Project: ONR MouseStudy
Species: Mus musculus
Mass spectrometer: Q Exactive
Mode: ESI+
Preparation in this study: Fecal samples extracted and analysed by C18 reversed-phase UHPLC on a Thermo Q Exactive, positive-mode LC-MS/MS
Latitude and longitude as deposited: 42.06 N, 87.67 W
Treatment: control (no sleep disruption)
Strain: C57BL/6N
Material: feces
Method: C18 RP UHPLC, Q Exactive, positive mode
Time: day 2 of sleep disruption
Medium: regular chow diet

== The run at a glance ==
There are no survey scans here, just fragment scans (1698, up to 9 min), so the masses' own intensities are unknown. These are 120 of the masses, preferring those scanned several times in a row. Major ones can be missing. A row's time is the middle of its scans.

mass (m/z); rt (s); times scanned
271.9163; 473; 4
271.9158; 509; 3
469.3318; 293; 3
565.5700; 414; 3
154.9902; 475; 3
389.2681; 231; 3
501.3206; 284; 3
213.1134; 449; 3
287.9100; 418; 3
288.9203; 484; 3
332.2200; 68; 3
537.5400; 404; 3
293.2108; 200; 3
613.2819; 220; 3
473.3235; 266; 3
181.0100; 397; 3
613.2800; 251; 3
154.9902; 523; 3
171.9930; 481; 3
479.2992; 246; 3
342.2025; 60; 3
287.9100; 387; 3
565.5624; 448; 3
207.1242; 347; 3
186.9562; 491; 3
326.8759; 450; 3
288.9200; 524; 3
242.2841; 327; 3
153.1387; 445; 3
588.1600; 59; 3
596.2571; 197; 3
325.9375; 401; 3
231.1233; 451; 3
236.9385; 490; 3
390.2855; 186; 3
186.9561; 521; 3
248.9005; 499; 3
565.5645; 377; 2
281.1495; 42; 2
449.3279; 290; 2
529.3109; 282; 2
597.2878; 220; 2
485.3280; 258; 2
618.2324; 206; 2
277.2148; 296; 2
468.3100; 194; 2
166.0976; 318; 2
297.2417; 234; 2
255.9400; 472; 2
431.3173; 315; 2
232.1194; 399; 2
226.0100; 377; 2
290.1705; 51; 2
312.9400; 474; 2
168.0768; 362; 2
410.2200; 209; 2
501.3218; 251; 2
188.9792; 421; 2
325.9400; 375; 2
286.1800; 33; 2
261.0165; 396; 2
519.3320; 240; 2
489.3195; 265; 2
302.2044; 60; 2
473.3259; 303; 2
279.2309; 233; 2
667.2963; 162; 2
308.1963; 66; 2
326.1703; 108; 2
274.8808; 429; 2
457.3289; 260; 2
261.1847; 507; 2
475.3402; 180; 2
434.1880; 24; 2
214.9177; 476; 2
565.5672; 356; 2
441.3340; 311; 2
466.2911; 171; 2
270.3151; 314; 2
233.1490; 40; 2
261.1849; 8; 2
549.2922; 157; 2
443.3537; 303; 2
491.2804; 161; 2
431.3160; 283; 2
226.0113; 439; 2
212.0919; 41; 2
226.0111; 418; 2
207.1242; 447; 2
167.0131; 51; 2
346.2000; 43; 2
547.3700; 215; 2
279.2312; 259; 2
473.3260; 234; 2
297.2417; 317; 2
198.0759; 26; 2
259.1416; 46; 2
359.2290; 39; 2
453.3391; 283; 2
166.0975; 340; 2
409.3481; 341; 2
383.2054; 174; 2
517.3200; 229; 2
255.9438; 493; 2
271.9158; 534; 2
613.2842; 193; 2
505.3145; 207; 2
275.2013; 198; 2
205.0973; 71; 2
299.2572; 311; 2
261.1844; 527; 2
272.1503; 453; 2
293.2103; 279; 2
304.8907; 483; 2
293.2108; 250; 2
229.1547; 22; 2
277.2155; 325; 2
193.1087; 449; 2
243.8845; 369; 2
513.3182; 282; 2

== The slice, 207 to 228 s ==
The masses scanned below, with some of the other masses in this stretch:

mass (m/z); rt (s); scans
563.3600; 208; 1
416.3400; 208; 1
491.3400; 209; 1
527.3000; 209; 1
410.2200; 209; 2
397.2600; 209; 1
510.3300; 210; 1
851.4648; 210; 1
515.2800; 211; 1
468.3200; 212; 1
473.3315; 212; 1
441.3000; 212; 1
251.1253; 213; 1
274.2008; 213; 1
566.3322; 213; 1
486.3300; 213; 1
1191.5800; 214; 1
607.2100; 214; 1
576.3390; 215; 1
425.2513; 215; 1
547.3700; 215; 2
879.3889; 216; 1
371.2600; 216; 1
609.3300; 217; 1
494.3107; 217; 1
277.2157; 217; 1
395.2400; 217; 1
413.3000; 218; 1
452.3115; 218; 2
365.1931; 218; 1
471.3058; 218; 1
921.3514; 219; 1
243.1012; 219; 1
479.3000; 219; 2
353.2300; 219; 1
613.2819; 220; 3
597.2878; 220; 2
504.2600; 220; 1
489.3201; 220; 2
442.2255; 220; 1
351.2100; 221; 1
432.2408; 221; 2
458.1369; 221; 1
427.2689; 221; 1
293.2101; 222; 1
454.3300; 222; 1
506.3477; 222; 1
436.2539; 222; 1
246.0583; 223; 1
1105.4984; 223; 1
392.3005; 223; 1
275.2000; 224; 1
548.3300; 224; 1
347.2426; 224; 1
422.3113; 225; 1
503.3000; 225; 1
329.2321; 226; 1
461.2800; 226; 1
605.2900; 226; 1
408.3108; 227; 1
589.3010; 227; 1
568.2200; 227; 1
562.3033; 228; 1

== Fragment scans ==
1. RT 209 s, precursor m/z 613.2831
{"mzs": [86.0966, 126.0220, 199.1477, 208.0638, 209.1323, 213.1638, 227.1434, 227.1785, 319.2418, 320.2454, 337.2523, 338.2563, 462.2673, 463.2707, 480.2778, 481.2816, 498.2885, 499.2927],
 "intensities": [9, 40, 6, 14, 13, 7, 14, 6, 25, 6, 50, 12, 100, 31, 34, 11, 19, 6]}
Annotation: Tentatively 3-Sulfocholyltaurine, CC(CCC(=O)NCCS(=O)(=O)O)C1CCC2C3C(O)CC4CC(OS(=O)(=O)O)CCC4(C)C3CC(O)C12C or a related isomer (C26H45NO10S2, [M+NH4]+). Class: Steroids and steroid derivatives.
Assigned peaks:
86.0966 C5H12N+
126.0220 C2H8NO3S+
199.1477 C15H19+
208.0638 C7H14NO4S+
213.1638 C16H21+
227.1434 C16H19O+
227.1785 C17H23+
498.2885 C23H48NO6S2+
Possible structures for C26H45NO10S2 [M+NH4]+ (probability):
3-Sulfocholyltaurine, CC(CCC(=O)NCCS(=O)(=O)O)C1CCC2C3C(O)CC4CC(OS(=O)(=O)O)CCC4(C)C3CC(O)C12C, p=0.28
CC(CCC(=O)NCCS(=O)(=O)O)C1CCC2C3C(OS(=O)(=O)O)CC4CC(O)CCC4(C)C3CC(O)C12C, p=0.14
CC(CCC(=O)NCCS(=O)(=O)O)C1CCC2C3C(O)CC4CC(O)CCC4(C)C3CC(OS(=O)(=O)O)C12C (in silico), p=0.03
other, p=0.55

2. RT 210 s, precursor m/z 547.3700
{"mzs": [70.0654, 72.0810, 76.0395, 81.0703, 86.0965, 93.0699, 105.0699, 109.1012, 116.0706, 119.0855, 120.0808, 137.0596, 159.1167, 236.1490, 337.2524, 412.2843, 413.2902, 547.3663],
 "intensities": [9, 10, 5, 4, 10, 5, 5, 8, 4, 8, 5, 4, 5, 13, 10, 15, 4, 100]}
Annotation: By mass alone: 159.1167 C12H15+, 120.0808 C8H10N+, 119.0855 C9H11+, 116.0706 C5H10NO2+, 109.1012 C8H13+, 105.0699 C8H9+, 93.0699 C7H9+, 86.0965 C5H12N+, 81.0703 C6H9+, 76.0395 C2H6NO2+, 72.0810 C4H10N+, 70.0654 C4H8N+. Often a marker: 120.0808 (phenylalanine immonium), 86.0965 (leucine or isoleucine immonium), 70.0654 (proline immonium); isomers are possible. No formula scored well. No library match.

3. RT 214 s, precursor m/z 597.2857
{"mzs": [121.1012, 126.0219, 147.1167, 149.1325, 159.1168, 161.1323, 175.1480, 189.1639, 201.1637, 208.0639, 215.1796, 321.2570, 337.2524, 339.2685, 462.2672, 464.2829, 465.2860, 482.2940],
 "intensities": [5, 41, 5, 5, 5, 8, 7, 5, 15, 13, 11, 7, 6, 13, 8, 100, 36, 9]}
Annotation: [M+NH4]+ of C26H45NO9S2: Taurochenodeoxycholic acid 3-sulfate, CC(CCC(=O)NCCS(=O)(=O)O)C1CCC2C3C(O)CC4CC(OS(=O)(=O)O)CCC4(C)C3CCC12C, or an isomer much like it.
Assigned peaks:
126.0219 C2H8NO3S+
147.1167 C11H15+
149.1325 C11H17+
159.1168 C12H15+
161.1323 C12H17+
175.1480 C13H19+
189.1639 C14H21+
201.1637 C15H21+
208.0639 C7H14NO4S+
215.1796 C16H23+
339.2685 C24H35O+
482.2940 C23H48NO5S2+
Possible structures for C26H45NO9S2 [M+NH4]+ (probability):
Taurochenodeoxycholic acid 3-sulfate, CC(CCC(=O)NCCS(=O)(=O)O)C1CCC2C3C(O)CC4CC(OS(=O)(=O)O)CCC4(C)C3CCC12C, p=0.38
Taurochenodeoxycholic acid 7-sulfate, CC(CCC(=O)NCCS(=O)(=O)O)C1CCC2C3C(OS(=O)(=O)O)CC4CC(O)CCC4(C)C3CCC12C, p=0.12
taurodeoxycholic acid 3-sulfate, CC(CCC(=O)NCCS(=O)(=O)O)C1CCC2C3CCC4CC(OS(=O)(=O)O)CCC4(C)C3CC(O)C12C, p=0.09
other, p=0.41

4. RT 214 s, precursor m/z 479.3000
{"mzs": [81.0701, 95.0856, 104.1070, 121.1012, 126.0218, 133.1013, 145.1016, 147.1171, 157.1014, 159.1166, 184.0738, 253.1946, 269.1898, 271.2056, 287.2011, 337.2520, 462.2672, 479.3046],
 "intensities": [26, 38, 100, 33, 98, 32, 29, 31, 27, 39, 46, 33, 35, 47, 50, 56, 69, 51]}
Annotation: By mass alone: 159.1166 C12H15+, 157.1014 C12H13+, 147.1171 C11H15+, 145.1016 C11H13+, 133.1013 C10H13+, 104.1070 C5H14NO+, 95.0856 C7H11+, 81.0701 C6H9+. Often a marker: 104.1070 (choline); isomers are possible. No formula scored well. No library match.

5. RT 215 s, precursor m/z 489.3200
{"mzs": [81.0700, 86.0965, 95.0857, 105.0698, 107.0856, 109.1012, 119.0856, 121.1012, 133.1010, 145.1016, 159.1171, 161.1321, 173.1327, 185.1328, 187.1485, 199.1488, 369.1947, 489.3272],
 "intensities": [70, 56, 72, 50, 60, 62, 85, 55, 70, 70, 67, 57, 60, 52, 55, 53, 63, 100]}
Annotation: By mass alone: 173.1327 C13H17+, 159.1171 C12H15+, 145.1016 C11H13+, 133.1010 C10H13+, 119.0856 C9H11+, 109.1012 C8H13+, 107.0856 C8H11+, 105.0698 C8H9+, 95.0857 C7H11+, 86.0965 C5H12N+, 81.0700 C6H9+. Often a marker: 86.0965 (leucine or isoleucine immonium); isomers are possible. No formula scored well. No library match.

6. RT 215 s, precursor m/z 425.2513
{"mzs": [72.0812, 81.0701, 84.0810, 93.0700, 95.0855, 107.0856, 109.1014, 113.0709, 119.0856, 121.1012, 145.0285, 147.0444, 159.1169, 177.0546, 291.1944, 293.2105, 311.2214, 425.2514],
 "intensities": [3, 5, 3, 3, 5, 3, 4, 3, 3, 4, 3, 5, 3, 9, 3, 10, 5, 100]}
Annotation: Losses from the precursor: C5H8O4 to 293.2105. By mass alone: 159.1169 C12H15+, 119.0856 C9H11+, 113.0709 C5H9N2O+, 109.1014 C8H13+, 107.0856 C8H11+, 95.0855 C7H11+, 93.0700 C7H9+, 84.0810 C5H10N+, 81.0701 C6H9+, 72.0812 C4H10N+. Often a marker: 84.0810 (lysine or pipecolate immonium); isomers are possible. No formula scored well. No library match.

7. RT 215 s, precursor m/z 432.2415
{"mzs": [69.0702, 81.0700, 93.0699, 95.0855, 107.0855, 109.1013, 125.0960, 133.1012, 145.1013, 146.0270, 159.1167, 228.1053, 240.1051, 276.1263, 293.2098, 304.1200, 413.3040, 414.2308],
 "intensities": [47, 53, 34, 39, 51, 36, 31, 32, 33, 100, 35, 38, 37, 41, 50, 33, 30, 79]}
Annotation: Losses from the precursor: H2O to 414.2308. Candidate ion formulas, none certain: C21H38NO6S+ 0.79. If right, neutral C21H37NO6S, [M+H]+. If C21H38NO6S+: peaks explained: 414.2308 C21H36NO5S+, 304.1200 C13H22NO5S+, 293.2098 C18H29O3+, 276.1263 C12H22NO4S+, 240.1051 C12H18NO2S+, 228.1053 C11H18NO2S+, 159.1167 C12H15+, 146.0270 C5H8NO2S+, 145.1013 C11H13+, 133.1012 C10H13+, 125.0960 C8H13O+, 109.1013 C8H13+, 107.0855 C8H11+, 95.0855 C7H11+, 93.0699 C7H9+, 81.0700 C6H9+, 69.0702 C5H9+. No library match.

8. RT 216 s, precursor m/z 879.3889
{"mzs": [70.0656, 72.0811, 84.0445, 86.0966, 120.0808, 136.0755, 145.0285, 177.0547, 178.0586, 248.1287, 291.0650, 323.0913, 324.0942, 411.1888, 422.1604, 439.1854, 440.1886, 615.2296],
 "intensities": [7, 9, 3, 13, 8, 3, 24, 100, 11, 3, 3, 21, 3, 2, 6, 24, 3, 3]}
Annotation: By mass alone: 120.0808 C8H10N+, 86.0966 C5H12N+, 72.0811 C4H10N+, 70.0656 C4H8N+. No formula scored well. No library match.

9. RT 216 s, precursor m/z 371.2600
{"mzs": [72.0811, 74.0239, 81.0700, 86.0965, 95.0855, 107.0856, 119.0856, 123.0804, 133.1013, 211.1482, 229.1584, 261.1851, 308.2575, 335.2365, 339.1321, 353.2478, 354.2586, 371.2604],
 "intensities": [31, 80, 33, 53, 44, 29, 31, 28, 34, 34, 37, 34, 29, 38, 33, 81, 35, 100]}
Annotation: By mass alone: 133.1013 C10H13+, 119.0856 C9H11+, 107.0856 C8H11+, 95.0855 C7H11+, 86.0965 C5H12N+, 81.0700 C6H9+, 74.0239 C2H4NO2+, 72.0811 C4H10N+. Often a marker: 86.0965 (leucine or isoleucine immonium); isomers are possible. No formula scored well. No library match.

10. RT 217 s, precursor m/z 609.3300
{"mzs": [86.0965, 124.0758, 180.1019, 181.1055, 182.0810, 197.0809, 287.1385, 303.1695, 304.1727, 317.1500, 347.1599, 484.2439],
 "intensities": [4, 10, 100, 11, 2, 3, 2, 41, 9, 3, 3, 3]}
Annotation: Best ion formula, uncertain: C33H45N4O7+.
Assigned peaks:
86.0965 C5H12N+
124.0758 C7H10NO+
180.1019 C10H14NO2+
303.1695 C17H23N2O3+

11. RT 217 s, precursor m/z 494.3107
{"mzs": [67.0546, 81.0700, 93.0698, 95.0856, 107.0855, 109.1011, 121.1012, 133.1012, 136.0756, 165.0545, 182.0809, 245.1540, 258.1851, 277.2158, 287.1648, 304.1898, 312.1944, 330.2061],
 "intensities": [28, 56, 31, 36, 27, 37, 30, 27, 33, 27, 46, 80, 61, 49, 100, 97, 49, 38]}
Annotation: Ion C27H44NO7+, likely [M+H]+ of C27H43NO7; structure open. This scan alone may not settle the call.
Assigned peaks:
67.0546 C5H7+
81.0700 C6H9+
93.0698 C7H9+
95.0856 C7H11+
107.0855 C8H11+
109.1011 C8H13+
133.1012 C10H13+
136.0756 C8H10NO+
165.0545 C9H9O3+
182.0809 C9H12NO3+
245.1540 C16H21O2+
258.1851 C17H24NO+
277.2158 C18H29O2+
287.1648 C18H23O3+
304.1898 C18H26NO3+
330.2061 C20H28NO3+

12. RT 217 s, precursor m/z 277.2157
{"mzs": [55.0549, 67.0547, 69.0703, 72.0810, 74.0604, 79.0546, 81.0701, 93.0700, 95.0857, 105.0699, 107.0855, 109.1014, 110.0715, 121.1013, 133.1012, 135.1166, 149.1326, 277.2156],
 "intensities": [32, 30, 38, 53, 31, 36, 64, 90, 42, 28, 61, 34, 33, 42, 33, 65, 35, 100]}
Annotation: By mass alone: 149.1326 C11H17+, 135.1166 C10H15+, 133.1012 C10H13+, 109.1014 C8H13+, 107.0855 C8H11+, 105.0699 C8H9+, 95.0857 C7H11+, 93.0700 C7H9+, 81.0701 C6H9+, 79.0546 C6H7+, 74.0604 C3H8NO+, 72.0810 C4H10N+, 69.0703 C5H9+, 67.0547 C5H7+, 55.0549 C4H7+. No formula scored well. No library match.

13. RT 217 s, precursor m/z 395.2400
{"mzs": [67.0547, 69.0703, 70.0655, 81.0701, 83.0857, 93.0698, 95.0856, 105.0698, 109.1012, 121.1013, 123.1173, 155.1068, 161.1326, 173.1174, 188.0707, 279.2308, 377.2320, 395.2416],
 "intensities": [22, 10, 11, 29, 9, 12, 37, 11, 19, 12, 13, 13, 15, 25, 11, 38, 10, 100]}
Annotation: Losses from the precursor: H2O to 377.2320. By mass alone: 161.1326 C12H17+, 123.1173 C9H15+, 109.1012 C8H13+, 105.0698 C8H9+, 95.0856 C7H11+, 93.0698 C7H9+, 83.0857 C6H11+, 81.0701 C6H9+, 70.0655 C4H8N+, 69.0703 C5H9+, 67.0547 C5H7+. Often a marker: 70.0655 (proline immonium); isomers are possible. No formula scored well. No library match.

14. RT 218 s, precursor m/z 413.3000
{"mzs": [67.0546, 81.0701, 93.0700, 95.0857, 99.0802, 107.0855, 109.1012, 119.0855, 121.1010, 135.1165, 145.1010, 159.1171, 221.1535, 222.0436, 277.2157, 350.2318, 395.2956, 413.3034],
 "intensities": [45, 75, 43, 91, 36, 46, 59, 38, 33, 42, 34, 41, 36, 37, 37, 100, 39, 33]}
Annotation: By mass alone: 159.1171 C12H15+, 145.1010 C11H13+, 135.1165 C10H15+, 119.0855 C9H11+, 109.1012 C8H13+, 107.0855 C8H11+, 95.0857 C7H11+, 93.0700 C7H9+, 81.0701 C6H9+, 67.0546 C5H7+. Candidate ion formulas, none certain: C22H41N2O5+ 0.45. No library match.

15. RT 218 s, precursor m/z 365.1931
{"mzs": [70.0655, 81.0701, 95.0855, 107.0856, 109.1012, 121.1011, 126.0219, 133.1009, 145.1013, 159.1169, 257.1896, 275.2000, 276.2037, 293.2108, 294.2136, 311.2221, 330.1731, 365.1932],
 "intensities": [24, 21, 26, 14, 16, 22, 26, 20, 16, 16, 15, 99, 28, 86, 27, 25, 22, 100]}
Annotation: By mass alone: 159.1169 C12H15+, 145.1013 C11H13+, 133.1009 C10H13+, 109.1012 C8H13+, 107.0856 C8H11+, 95.0855 C7H11+, 81.0701 C6H9+, 70.0655 C4H8N+. Often a marker: 70.0655 (proline immonium); isomers are possible. No formula scored well. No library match.

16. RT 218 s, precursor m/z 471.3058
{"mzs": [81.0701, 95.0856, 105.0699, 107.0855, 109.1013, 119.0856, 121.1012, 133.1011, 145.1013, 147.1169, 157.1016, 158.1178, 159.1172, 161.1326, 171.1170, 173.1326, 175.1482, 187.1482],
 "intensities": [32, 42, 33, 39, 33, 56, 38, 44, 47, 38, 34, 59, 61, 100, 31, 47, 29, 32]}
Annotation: Ion C29H43O5+, likely [M+H]+ of C29H42O5; structure open.
Assigned peaks:
81.0701 C6H9+
95.0856 C7H11+
105.0699 C8H9+
107.0855 C8H11+
109.1013 C8H13+
119.0856 C9H11+
133.1011 C10H13+
145.1013 C11H13+
147.1169 C11H15+
157.1016 C12H13+
159.1172 C12H15+
161.1326 C12H17+
171.1170 C13H15+
173.1326 C13H17+
175.1482 C13H19+
187.1482 C14H19+

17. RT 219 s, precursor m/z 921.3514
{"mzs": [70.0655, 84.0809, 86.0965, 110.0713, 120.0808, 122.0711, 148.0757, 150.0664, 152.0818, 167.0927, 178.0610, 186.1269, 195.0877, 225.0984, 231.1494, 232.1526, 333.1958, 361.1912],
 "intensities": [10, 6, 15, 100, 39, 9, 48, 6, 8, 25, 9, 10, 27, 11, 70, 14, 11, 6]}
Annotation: Best ion formula, uncertain: C42H53N10O12S+. Class: Carboxylic acids and derivatives.
Assigned peaks:
70.0655 C4H8N+
84.0809 C5H10N+
86.0965 C5H12N+
110.0713 C5H8N3+
120.0808 C8H10N+
122.0711 C6H8N3+
148.0757 C9H10NO+
150.0664 C7H8N3O+
152.0818 C7H10N3O+
186.1269 C13H16N+
231.1494 C14H19N2O+

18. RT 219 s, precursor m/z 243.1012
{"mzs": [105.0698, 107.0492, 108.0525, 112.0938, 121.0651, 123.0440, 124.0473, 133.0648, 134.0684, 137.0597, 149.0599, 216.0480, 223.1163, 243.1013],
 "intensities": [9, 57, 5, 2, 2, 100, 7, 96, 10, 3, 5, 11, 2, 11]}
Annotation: [M+H]+, C15H14O3, Oc1ccc(C2COc3cc(O)ccc3C2)cc1, Equol [level 2] Regioisomers cannot be ruled out by MS2. Belongs to Phenylpropanoids and polyketides > Isoflavonoids.
Assigned peaks:
105.0698 C8H9+
107.0492 C7H7O+ hydroxybenzyl
121.0651 C8H9O+
123.0440 C7H7O2+
133.0648 C9H9O+
137.0597 C8H9O2+
149.0599 C9H9O2+ (piece *C1COc2cc(O)ccc2C1)
243.1013 C15H15O3+ (precursor)

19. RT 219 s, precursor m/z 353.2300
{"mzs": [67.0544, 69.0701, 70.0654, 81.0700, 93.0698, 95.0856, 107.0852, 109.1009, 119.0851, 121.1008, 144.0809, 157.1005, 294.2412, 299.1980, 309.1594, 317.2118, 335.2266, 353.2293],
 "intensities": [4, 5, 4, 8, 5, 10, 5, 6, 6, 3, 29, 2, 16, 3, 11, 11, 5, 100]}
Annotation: By mass alone: 144.0809 C10H10N+, 109.1009 C8H13+, 95.0856 C7H11+, 93.0698 C7H9+, 81.0700 C6H9+, 70.0654 C4H8N+, 69.0701 C5H9+, 67.0544 C5H7+. No formula scored well. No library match.

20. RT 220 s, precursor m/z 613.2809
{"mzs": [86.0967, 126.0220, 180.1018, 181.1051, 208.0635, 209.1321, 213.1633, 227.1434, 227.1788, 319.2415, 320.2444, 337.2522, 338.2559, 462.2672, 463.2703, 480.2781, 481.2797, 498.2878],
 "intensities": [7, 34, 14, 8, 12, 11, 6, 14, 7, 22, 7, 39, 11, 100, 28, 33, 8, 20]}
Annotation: Tentatively 3-Sulfocholyltaurine, CC(CCC(=O)NCCS(=O)(=O)O)C1CCC2C3C(O)CC4CC(OS(=O)(=O)O)CCC4(C)C3CC(O)C12C or a related isomer (C26H45NO10S2, [M+NH4]+). Class: Steroids and steroid derivatives.
Assigned peaks:
86.0967 C5H12N+
126.0220 C2H8NO3S+
180.1018 C10H14NO2+
181.1051 C11H17S+
208.0635 C7H14NO4S+
213.1633 C16H21+
227.1434 C16H19O+
227.1788 C17H23+
Possible structures for C26H45NO10S2 [M+NH4]+ (probability):
3-Sulfocholyltaurine, CC(CCC(=O)NCCS(=O)(=O)O)C1CCC2C3C(O)CC4CC(OS(=O)(=O)O)CCC4(C)C3CC(O)C12C, p=0.28
CC(CCC(=O)NCCS(=O)(=O)O)C1CCC2C3C(OS(=O)(=O)O)CC4CC(O)CCC4(C)C3CC(O)C12C, p=0.14
CC(CCC(=O)NCCS(=O)(=O)O)C1CCC2C3C(O)CC4CC(O)CCC4(C)C3CC(OS(=O)(=O)O)C12C (in silico), p=0.03
other, p=0.55

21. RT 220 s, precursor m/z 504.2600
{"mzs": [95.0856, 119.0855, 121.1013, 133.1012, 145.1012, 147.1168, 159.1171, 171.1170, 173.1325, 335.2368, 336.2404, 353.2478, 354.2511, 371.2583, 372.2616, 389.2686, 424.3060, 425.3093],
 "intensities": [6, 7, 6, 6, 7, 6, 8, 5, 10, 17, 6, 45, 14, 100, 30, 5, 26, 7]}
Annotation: Best ion formula, uncertain: C24H42NO8S+.

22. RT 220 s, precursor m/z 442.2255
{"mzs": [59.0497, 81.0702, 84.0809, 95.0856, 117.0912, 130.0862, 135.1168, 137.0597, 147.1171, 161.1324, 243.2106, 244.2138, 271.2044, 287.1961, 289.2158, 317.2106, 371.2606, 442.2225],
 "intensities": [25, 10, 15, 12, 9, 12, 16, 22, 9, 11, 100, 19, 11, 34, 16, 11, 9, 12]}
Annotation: Best ion formula, uncertain: C22H36NO6S+.
Assigned peaks:
59.0497 C3H7O+
81.0702 C6H9+
84.0809 C5H10N+
95.0856 C7H11+
117.0912 C6H13O2+
130.0862 C6H12NO2+
135.1168 C10H15+
137.0597 C8H9O2+
147.1171 C11H15+
161.1324 C12H17+
243.2106 C18H27+
271.2044 C19H27O+
289.2158 C19H29O2+
317.2106 C20H29O3+
442.2225 C22H36NO6S+ (precursor)

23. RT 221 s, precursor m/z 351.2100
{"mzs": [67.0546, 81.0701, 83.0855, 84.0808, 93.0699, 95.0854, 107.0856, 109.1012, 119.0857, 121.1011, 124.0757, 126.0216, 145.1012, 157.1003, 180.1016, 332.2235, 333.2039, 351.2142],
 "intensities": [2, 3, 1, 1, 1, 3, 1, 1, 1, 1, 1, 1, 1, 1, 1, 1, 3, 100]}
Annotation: By mass alone: 145.1012 C11H13+, 119.0857 C9H11+, 109.1012 C8H13+, 107.0856 C8H11+, 95.0854 C7H11+, 93.0699 C7H9+, 84.0808 C5H10N+, 83.0855 C6H11+, 81.0701 C6H9+, 67.0546 C5H7+. Often a marker: 84.0808 (lysine or pipecolate immonium); isomers are possible. No formula scored well. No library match.

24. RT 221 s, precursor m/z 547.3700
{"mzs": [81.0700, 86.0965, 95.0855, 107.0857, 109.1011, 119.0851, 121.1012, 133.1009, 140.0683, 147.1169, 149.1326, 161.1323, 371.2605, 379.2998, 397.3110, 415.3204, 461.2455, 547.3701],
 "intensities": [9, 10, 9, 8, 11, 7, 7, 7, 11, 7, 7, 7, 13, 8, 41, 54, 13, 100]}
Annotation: By mass alone: 161.1323 C12H17+, 149.1326 C11H17+, 147.1169 C11H15+, 133.1009 C10H13+, 109.1011 C8H13+, 107.0857 C8H11+, 95.0855 C7H11+, 86.0965 C5H12N+, 81.0700 C6H9+. Often a marker: 86.0965 (leucine or isoleucine immonium); isomers are possible. No formula scored well. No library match.

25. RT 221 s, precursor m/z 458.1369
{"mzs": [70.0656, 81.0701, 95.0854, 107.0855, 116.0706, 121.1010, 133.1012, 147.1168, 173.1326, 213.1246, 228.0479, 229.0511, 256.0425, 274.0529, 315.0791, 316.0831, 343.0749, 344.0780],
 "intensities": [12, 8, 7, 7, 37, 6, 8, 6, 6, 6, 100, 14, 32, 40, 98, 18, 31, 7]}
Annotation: By mass alone: 173.1326 C13H17+, 147.1168 C11H15+, 133.1012 C10H13+, 116.0706 C5H10NO2+, 107.0855 C8H11+, 95.0854 C7H11+, 81.0701 C6H9+, 70.0656 C4H8N+. Candidate ion formulas, none certain: C22H24N3O6S+ 0.18. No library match.

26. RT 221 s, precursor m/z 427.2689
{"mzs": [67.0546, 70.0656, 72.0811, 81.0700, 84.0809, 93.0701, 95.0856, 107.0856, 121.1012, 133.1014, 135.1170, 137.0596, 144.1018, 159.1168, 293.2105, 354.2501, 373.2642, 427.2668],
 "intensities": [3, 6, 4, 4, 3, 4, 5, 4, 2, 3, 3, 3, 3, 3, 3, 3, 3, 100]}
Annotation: By mass alone: 159.1168 C12H15+, 135.1170 C10H15+, 133.1014 C10H13+, 107.0856 C8H11+, 95.0856 C7H11+, 93.0701 C7H9+, 84.0809 C5H10N+, 81.0700 C6H9+, 72.0811 C4H10N+, 70.0656 C4H8N+, 67.0546 C5H7+. Often a marker: 84.0809 (lysine or pipecolate immonium), 70.0656 (proline immonium); isomers are possible. No formula scored well. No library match.

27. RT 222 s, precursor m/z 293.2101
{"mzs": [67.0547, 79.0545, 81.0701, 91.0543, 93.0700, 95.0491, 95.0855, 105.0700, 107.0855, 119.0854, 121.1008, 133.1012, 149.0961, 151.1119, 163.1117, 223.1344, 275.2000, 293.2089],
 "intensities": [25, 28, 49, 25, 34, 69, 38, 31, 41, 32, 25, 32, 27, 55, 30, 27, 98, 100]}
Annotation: Ion formula C18H29O3+; adduct and structure open.
Assigned peaks:
67.0547 C5H7+
79.0545 C6H7+
81.0701 C6H9+
91.0543 C7H7+
93.0700 C7H9+
95.0491 C6H7O+
95.0855 C7H11+
105.0700 C8H9+
107.0855 C8H11+
119.0854 C9H11+
133.1012 C10H13+
149.0961 C10H13O+
151.1119 C10H15O+
163.1117 C11H15O+
223.1344 C13H19O3+ loss of C5H10
275.2000 C18H27O2+ loss of H2O
293.2089 C18H29O3+ (precursor)

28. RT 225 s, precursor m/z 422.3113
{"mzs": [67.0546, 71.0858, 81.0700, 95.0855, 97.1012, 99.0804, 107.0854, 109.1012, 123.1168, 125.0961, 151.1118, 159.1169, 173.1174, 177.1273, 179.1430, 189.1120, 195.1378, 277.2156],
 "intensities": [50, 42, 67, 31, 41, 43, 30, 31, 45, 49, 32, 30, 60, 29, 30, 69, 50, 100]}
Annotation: Probably MG 18:1;O3, C21H40O7, as [M+NH4]+.
Assigned peaks:
67.0546 C5H7+
71.0858 C5H11+
81.0700 C6H9+
95.0855 C7H11+
97.1012 C7H13+
99.0804 C6H11O+
107.0854 C8H11+
109.1012 C8H13+
123.1168 C9H15+
125.0961 C8H13O+
151.1118 C10H15O+
159.1169 C12H15+
173.1174 C9H17O3+
177.1273 C12H17O+
179.1430 C12H19O+
189.1120 C9H17O4+
195.1378 C12H19O2+
277.2156 C18H29O2+

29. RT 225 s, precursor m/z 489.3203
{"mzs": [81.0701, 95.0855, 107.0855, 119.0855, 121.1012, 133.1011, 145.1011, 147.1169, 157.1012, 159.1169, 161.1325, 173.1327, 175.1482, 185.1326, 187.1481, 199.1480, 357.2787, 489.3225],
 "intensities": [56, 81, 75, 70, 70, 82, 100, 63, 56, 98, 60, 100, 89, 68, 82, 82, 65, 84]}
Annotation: Losses from the precursor: C5H8O4 to 357.2787. By mass alone: 173.1327 C13H17+, 161.1325 C12H17+, 159.1169 C12H15+, 157.1012 C12H13+, 147.1169 C11H15+, 145.1011 C11H13+, 133.1011 C10H13+, 119.0855 C9H11+, 107.0855 C8H11+, 95.0855 C7H11+, 81.0701 C6H9+. No formula scored well. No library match.

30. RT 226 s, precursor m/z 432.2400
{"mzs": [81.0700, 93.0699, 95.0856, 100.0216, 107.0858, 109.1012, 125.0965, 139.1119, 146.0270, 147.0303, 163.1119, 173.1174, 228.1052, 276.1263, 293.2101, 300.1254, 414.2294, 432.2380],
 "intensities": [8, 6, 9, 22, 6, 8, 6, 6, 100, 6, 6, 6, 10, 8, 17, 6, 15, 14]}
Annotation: Ion C21H38NO6S+, likely [M+H]+ of C21H37NO6S; structure open. This scan alone may not settle the call.
Assigned peaks:
81.0700 C6H9+
93.0699 C7H9+
95.0856 C7H11+
100.0216 C4H6NS+
107.0858 C8H11+
109.1012 C8H13+
125.0965 C8H13O+
139.1119 C9H15O+
146.0270 C5H8NO2S+
163.1119 C11H15O+
173.1174 C9H17O3+
228.1052 C11H18NO2S+
276.1263 C12H22NO4S+
293.2101 C18H29O3+
300.1254 C14H22NO4S+
414.2294 C21H36NO5S+ loss of H2O
432.2380 C21H38NO6S+ (precursor)

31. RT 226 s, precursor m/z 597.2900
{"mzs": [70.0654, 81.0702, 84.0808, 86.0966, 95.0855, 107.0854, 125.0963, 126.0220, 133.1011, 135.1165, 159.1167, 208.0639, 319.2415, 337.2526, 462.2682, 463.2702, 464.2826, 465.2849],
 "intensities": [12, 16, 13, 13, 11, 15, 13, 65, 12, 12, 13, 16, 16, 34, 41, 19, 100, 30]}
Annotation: Tentatively Taurochenodeoxycholic acid 3-sulfate, CC(CCC(=O)NCCS(=O)(=O)O)C1CCC2C3C(O)CC4CC(OS(=O)(=O)O)CCC4(C)C3CCC12C or a related isomer (C26H45NO9S2, [M+NH4]+).
Assigned peaks:
70.0654 C4H8N+
81.0702 C6H9+
84.0808 C5H10N+
86.0966 C5H12N+
95.0855 C7H11+
107.0854 C8H11+
125.0963 C8H13O+
126.0220 C2H8NO3S+
133.1011 C10H13+
135.1165 C10H15+
159.1167 C12H15+
208.0639 C7H14NO4S+
464.2826 C22H42NO9+
Possible structures for C26H45NO9S2 [M+NH4]+ (probability):
Taurochenodeoxycholic acid 3-sulfate, CC(CCC(=O)NCCS(=O)(=O)O)C1CCC2C3C(O)CC4CC(OS(=O)(=O)O)CCC4(C)C3CCC12C, p=0.17
Taurochenodeoxycholic acid 7-sulfate, CC(CCC(=O)NCCS(=O)(=O)O)C1CCC2C3C(OS(=O)(=O)O)CC4CC(O)CCC4(C)C3CCC12C, p=0.04
other, p=0.79

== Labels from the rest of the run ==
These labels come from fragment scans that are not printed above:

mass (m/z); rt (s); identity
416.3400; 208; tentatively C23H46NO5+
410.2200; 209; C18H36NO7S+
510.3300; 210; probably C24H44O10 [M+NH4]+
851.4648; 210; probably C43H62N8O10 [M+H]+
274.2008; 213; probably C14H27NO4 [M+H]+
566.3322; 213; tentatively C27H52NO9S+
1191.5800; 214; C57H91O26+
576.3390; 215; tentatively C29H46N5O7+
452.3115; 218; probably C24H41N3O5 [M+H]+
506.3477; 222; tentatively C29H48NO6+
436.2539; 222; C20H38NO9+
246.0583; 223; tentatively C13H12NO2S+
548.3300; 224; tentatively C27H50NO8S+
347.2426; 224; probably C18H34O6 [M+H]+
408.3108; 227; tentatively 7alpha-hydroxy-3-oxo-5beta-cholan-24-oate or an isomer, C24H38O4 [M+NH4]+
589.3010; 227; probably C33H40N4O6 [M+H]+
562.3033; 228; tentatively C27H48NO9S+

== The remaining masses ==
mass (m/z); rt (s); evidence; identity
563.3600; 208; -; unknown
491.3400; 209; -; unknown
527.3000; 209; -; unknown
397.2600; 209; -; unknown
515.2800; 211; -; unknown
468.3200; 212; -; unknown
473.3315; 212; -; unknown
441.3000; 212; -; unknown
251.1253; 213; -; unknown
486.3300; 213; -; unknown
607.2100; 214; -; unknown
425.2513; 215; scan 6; unknown
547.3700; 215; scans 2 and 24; unknown
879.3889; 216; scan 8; unknown
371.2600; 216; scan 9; unknown
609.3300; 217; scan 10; tentatively C33H45N4O7+
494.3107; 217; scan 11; probably C27H43NO7 [M+H]+
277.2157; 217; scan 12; unknown
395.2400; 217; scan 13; unknown
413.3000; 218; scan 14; unknown
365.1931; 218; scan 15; unknown
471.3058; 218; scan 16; probably C29H42O5 [M+H]+
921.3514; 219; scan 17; tentatively C42H53N10O12S+
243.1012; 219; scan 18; putatively Equol, C15H14O3 [M+H]+
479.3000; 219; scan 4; unknown
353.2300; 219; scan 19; unknown
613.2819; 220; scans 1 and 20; tentatively 3-Sulfocholyltaurine or an isomer, C26H45NO10S2 [M+NH4]+
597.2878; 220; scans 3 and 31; Taurochenodeoxycholic acid 3-sulfate or an isomer, C26H45NO9S2 [M+NH4]+
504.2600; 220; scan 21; tentatively C24H42NO8S+
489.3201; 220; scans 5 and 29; unknown
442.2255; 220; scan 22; tentatively C22H36NO6S+
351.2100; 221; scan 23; unknown
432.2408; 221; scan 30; probably C21H37NO6S [M+H]+
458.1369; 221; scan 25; unknown
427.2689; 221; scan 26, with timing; probably [M+Na]+ of the molecule that gives 422.3113 (likely MG 18:1;O3)
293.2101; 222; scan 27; C18H29O3+
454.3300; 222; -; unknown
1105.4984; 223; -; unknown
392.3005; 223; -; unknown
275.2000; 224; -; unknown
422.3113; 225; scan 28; likely MG 18:1;O3, C21H40O7 [M+NH4]+
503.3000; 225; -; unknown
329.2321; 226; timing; probably [M+H-H2O]+ of the molecule that gives 347.2426 (C18H34O6)
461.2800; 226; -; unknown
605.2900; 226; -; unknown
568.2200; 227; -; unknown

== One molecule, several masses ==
- At 224 s, 2 masses probably come from one molecule, C18H34O6: 347.2426 [M+H]+ and 329.2321 [M+H-H2O]+.
- At 225 s, 2 masses probably come from one molecule, likely MG 18:1;O3 (C21H40O7): 422.3113 [M+NH4]+ and 427.2689 [M+Na]+.